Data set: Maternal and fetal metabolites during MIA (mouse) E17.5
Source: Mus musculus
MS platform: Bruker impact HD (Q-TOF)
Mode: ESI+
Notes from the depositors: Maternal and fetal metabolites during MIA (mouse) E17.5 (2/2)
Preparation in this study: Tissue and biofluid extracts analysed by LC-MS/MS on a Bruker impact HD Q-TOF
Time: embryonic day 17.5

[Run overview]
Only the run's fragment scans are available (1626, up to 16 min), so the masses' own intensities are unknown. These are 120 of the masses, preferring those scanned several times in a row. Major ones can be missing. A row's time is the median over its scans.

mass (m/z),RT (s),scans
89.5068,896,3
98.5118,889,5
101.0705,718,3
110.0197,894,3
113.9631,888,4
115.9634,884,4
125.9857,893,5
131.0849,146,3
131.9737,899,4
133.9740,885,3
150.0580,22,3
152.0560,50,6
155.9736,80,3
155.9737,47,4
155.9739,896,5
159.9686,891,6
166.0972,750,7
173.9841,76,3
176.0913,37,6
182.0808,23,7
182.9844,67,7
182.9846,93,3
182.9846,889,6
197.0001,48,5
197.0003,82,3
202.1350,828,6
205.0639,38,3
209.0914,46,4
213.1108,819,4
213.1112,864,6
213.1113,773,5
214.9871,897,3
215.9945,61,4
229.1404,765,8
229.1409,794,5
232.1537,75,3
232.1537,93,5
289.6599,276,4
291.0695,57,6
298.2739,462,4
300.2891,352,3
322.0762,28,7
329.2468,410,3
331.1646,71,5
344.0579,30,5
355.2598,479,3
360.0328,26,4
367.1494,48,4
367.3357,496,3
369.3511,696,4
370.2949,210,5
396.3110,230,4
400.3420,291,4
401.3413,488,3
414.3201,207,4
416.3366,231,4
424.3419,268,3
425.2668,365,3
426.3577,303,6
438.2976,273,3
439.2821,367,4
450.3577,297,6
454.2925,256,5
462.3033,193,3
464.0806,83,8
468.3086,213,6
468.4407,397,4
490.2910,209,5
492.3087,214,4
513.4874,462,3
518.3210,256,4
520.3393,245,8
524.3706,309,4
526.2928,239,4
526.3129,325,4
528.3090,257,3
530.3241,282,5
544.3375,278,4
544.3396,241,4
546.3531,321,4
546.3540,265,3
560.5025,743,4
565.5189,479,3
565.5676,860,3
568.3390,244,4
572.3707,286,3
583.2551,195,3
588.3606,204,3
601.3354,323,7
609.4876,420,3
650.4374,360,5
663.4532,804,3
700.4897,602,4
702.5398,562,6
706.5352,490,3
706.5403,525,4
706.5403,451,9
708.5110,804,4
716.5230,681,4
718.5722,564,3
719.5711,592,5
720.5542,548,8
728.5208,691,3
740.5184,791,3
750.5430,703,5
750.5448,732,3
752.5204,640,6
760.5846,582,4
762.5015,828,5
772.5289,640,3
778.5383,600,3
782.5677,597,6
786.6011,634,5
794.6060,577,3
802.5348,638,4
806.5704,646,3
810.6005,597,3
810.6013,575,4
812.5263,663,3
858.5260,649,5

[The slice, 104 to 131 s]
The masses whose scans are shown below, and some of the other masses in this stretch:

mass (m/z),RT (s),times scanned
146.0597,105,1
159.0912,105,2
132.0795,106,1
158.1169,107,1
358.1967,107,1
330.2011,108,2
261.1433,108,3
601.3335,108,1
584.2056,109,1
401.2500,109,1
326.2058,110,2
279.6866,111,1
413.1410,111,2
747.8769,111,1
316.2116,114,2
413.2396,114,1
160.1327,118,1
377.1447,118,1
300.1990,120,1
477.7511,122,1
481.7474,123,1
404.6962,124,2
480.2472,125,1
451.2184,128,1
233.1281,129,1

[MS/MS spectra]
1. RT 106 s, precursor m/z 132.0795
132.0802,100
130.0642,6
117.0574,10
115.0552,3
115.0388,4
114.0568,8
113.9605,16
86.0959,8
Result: By mass alone: 130.0642 C9H8N+.

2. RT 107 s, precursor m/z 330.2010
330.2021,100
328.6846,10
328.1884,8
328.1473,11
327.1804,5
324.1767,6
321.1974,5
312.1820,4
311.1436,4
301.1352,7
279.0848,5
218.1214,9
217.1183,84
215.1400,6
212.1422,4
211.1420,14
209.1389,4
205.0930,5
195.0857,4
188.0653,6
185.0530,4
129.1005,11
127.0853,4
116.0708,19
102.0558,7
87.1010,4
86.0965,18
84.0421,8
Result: By mass alone: 116.0708 C5H10NO2+, 86.0965 C5H12N+.

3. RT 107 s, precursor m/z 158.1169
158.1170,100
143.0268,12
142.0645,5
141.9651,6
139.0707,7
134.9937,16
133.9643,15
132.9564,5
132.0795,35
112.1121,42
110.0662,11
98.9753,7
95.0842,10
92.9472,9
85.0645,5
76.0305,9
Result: Ion formula probably C8H16NO2+.

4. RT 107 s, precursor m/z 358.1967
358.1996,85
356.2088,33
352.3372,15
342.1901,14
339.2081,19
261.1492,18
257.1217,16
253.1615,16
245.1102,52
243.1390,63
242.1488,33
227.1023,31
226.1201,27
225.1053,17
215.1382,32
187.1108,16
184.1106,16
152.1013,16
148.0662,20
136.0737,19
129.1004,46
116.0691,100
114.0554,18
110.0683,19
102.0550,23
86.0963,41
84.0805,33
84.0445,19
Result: By mass alone: 114.0554 C5H8NO2+, 102.0550 C4H8NO2+, 86.0963 C5H12N+, 84.0805 C5H10N+, 84.0445 C4H6NO+.

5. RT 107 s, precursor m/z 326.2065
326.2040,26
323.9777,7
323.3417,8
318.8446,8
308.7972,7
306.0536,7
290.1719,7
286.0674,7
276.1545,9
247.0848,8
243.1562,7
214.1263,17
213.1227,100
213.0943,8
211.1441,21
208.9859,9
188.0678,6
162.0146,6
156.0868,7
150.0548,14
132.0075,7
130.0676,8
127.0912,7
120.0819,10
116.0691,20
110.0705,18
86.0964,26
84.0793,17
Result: Likely formula C16H27N3O4 ([M+H]+, ion C16H28N3O4+).
Peak formulas, by exact mass: 86.0964: C5H12N+; 110.0705: C5H8N3+; 150.0548: C8H8NO2+; 211.1441: C11H19N2O2+; 213.1227: C10H17N2O3+; 326.2040: precursor
Structure candidates for C16H27N3O4 [M+H]+, most likely first: Ile-Pro-Pro, CCC(C)C(N)C(=O)N1CCCC1C(=O)N1CCCC1C(=O)O, p=0.39; Leu-Pro-Pro, CC(C)CC(N)C(=O)N1CCCC1C(=O)N1CCCC1C(=O)O, p=0.29; something else, p=0.32

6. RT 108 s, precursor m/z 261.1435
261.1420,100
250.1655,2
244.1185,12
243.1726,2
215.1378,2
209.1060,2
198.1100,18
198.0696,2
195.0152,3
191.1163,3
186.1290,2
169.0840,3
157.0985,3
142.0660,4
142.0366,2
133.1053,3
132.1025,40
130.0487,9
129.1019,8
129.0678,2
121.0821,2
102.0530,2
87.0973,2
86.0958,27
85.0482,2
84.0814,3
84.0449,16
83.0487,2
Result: Precursor loses C5H8O4 to 129.1019. By mass alone: 132.1025 C6H14NO2+, 130.0487 C5H8NO3+, 86.0958 C5H12N+, 84.0814 C5H10N+, 84.0449 C4H6NO+.

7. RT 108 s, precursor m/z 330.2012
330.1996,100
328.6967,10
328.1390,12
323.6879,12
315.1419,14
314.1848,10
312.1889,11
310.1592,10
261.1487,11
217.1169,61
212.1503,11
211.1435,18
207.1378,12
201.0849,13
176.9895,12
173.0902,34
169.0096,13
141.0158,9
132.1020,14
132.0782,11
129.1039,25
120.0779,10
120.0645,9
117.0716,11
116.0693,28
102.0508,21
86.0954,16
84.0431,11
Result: Precursor loses H2O to 312.1889. By mass alone: 132.1020 C6H14NO2+, 120.0645 C4H10NO3+, 86.0954 C5H12N+.

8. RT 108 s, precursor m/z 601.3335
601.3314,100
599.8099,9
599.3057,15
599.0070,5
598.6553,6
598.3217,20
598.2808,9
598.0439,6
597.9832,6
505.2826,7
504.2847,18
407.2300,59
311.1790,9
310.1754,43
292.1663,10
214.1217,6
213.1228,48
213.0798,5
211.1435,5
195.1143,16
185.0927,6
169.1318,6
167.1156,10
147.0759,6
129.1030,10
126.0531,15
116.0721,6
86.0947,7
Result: Ion formula probably C30H45N6O7+.
Peak formulas, by exact mass: 126.0531: C4H6N4O+•; 147.0759: C5H11N2O3+; 167.1156: C7H13N5+•; 211.1435: C11H19N2O2+; 213.1228: C10H17N2O3+; 214.1217: C14H16NO+; 310.1754: C15H24N3O4+; 505.2826: C29H37N4O4+; 601.3314: precursor
Structure candidates for C30H44N6O7 [M+H]+, most likely first: O=C(O)C1CCCN1C(=O)C1CCCN1C(=O)C1CCCN1C(=O)C1CCCN1C(=O)C1CCCN1C(=O)C1CCCN1, p=0.14; something else, p=0.86

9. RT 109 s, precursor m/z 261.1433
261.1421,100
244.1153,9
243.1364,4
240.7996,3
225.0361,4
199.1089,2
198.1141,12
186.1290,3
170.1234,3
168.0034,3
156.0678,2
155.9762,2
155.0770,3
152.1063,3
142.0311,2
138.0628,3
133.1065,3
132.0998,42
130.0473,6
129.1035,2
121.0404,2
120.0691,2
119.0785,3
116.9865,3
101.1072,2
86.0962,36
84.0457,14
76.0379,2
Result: Precursor loses C5H7NO3 to 132.0998. By mass alone: 101.1072 C5H13N2+, 86.0962 C5H12N+.

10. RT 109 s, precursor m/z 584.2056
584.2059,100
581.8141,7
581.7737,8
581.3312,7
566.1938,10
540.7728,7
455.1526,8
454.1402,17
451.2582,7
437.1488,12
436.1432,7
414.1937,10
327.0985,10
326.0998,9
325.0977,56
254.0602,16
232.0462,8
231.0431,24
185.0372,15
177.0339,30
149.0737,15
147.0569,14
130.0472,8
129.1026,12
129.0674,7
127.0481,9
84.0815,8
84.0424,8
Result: Precursor loses H2O to 566.1938. By mass alone: 129.1026 C6H13N2O+, 84.0815 C5H10N+.

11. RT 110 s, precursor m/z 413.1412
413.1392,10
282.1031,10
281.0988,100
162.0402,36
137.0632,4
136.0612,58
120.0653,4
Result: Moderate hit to N6-Threonylcarbamoyladenosine, CC(O)C(NC(=O)Nc1ncnc2c1ncn2C1OC(CO)C(O)C1O)C(=O)O; C15H20N6O8 as [M+H]+. The formula is firmer than the structure.
Peak formulas, by exact mass: 120.0653: C4H10NO3+; 136.0612: C5H6N5+; 281.0988: C10H13N6O4+; 413.1392: precursor

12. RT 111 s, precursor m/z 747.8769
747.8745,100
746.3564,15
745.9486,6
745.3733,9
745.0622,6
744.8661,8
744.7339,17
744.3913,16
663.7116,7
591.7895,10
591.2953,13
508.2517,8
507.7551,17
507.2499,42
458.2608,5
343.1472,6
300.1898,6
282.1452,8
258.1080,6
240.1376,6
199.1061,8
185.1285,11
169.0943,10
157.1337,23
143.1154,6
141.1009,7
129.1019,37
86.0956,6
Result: By mass alone: 157.1337 C8H17N2O+, 86.0956 C5H12N+.

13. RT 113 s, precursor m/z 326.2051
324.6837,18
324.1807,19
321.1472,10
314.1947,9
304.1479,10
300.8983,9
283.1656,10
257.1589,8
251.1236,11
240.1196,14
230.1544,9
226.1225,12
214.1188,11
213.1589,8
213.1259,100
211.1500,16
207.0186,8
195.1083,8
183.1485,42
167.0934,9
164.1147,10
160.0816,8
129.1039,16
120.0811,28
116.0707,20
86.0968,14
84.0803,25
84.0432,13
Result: Ion formula probably C16H28N3O4+. This scan alone may not settle the call.
Peak formulas, by exact mass: 84.0432: C4H6NO+; 84.0803: C5H10N+; 86.0968: C5H12N+; 116.0707: C5H10NO2+; 120.0811: C8H10N+; 183.1485: C10H19N2O+; 213.1589: C11H21N2O2+; 214.1188: C9H16N3O3+; 226.1225: C15H16NO+; 230.1544: C15H20NO+; 283.1656: C14H23N2O4+ (C2H5N lost)
Structure candidates for C16H27N3O4 [M+H]+, most likely first: Ile-Pro-Pro, CCC(C)C(N)C(=O)N1CCCC1C(=O)N1CCCC1C(=O)O, p=0.28; Leu-Pro-Pro, CC(C)CC(N)C(=O)N1CCCC1C(=O)N1CCCC1C(=O)O, p=0.21; something else, p=0.51

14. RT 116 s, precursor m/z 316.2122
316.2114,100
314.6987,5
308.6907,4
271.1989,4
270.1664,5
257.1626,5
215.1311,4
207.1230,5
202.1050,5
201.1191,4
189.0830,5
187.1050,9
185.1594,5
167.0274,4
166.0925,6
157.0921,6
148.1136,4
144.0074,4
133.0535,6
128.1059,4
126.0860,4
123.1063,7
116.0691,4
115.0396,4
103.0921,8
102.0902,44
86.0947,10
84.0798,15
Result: Ion formula probably C16H30NO5+. This scan alone may not settle the call.

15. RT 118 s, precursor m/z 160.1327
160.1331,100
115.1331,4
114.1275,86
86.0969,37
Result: Composition C8H18NO2+; not identified further. Likely class: Carboxylic acids and derivatives.
Peak formulas, by exact mass: 86.0969: C5H12N+ (C3H6O2 lost); 114.1275: C7H16N+ (CH2O2 lost); 160.1331: precursor

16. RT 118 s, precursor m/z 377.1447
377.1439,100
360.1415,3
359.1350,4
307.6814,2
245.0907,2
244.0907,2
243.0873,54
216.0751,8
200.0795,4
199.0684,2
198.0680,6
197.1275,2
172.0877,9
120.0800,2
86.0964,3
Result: Riboflavin, Cc1cc2nc3c(=O)[nH]c(=O)nc-3n(CC(O)C(O)C(O)CO)c2cc1C or a close isomer (C17H20N4O6, [M+H]+). Likely class: Pteridines and derivatives.
Peak formulas, by exact mass: 86.0964: C5H12N+; 172.0877: C12H12O+•; 198.0680: C13H10O2+•; 216.0751: C11H10N3O2+; 243.0873: C12H11N4O2+; 359.1350: C17H19N4O5+ (H2O lost); 377.1439: precursor
Structure candidates for C17H20N4O6 [M+H]+, most likely first: Riboflavin, Cc1cc2nc3c(=O)[nH]c(=O)nc-3n(CC(O)C(O)C(O)CO)c2cc1C, p=0.45; something else, p=0.55

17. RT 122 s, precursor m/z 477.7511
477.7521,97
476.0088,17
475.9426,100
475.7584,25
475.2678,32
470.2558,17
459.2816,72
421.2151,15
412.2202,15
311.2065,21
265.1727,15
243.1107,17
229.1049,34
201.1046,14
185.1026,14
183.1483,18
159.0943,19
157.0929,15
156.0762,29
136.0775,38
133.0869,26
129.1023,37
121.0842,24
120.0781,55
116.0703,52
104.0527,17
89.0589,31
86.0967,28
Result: By mass alone: 156.0762 C6H10N3O2+, 129.1023 C6H13N2O+, 116.0703 C5H10NO2+, 89.0589 C4H9O2+, 86.0967 C5H12N+.

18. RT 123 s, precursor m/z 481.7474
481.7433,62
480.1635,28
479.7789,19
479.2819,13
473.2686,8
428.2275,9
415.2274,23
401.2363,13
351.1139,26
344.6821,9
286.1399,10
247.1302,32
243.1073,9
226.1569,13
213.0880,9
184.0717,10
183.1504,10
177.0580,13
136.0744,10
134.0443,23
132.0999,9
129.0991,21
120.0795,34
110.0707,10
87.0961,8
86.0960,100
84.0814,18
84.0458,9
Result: By mass alone: 110.0707 C5H8N3+, 86.0960 C5H12N+, 84.0814 C5H10N+.

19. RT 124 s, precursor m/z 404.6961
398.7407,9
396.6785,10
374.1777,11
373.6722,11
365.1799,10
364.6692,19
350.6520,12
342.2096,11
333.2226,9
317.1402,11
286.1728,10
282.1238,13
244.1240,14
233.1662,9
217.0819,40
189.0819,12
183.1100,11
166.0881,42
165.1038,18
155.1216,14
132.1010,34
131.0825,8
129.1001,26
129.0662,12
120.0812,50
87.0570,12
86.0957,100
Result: By mass alone: 120.0812 C8H10N+, 86.0957 C5H12N+.

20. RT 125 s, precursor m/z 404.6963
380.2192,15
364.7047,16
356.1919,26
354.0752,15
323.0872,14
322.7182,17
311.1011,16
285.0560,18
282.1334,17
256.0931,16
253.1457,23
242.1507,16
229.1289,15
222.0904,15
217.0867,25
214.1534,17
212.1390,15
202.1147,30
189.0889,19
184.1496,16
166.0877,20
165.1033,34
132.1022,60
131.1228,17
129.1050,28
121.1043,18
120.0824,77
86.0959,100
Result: By mass alone: 132.1022 C6H14NO2+, 86.0959 C5H12N+.

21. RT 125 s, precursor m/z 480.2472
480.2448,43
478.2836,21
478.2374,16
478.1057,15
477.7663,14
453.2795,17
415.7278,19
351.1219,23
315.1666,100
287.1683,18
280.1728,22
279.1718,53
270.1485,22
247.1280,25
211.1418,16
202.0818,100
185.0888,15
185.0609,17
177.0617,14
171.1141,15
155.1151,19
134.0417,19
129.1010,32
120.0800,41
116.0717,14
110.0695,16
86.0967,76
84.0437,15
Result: By mass alone: 120.0800 C8H10N+, 86.0967 C5H12N+, 84.0437 C4H6NO+.

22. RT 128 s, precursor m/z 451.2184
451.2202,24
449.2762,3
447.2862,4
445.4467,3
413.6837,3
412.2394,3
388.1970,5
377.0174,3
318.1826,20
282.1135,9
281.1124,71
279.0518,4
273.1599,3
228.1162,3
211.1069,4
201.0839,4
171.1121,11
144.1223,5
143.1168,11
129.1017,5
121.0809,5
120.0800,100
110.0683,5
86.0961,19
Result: Likely formula C21H30N4O7 ([M+H]+, ion C21H31N4O7+).
Peak formulas, by exact mass: 86.0961: C5H12N+; 120.0800: C8H10N+; 129.1017: C6H13N2O+; 143.1168: C7H15N2O+; 171.1121: C8H15N2O2+; 211.1069: C10H15N2O3+; 281.1124: C13H17N2O5+; 451.2202: precursor

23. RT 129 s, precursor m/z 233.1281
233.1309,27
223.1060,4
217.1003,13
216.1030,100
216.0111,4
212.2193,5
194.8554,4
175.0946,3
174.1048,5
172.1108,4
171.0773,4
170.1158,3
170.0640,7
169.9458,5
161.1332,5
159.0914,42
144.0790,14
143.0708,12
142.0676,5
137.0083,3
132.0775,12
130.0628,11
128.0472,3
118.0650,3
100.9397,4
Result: Ion formula probably C13H17N2O2+. This spectrum alone may not be enough to confirm it.

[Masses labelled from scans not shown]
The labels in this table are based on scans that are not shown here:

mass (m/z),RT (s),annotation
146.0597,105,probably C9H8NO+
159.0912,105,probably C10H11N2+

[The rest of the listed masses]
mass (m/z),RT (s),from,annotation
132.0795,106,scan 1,unassigned
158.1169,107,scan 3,tentatively C8H16NO2+
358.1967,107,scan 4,unassigned
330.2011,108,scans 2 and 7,unassigned
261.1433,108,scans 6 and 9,unassigned
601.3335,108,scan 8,tentatively C30H45N6O7+
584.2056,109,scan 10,unassigned
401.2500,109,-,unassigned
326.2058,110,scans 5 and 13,probably C16H27N3O4 [M+H]+
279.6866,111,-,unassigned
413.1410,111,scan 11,"tentatively N6-Threonylcarbamoyladenosine or an isomer, C15H20N6O8 [M+H]+"
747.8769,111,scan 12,unassigned
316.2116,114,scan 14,tentatively C16H30NO5+
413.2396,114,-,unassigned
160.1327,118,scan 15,C8H18NO2+
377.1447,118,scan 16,"Riboflavin or an isomer, C17H20N4O6 [M+H]+"
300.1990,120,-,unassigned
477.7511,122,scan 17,unassigned
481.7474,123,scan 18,unassigned
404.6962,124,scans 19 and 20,unassigned
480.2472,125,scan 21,unassigned
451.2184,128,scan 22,probably C21H30N4O7 [M+H]+
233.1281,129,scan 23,tentatively C13H17N2O2+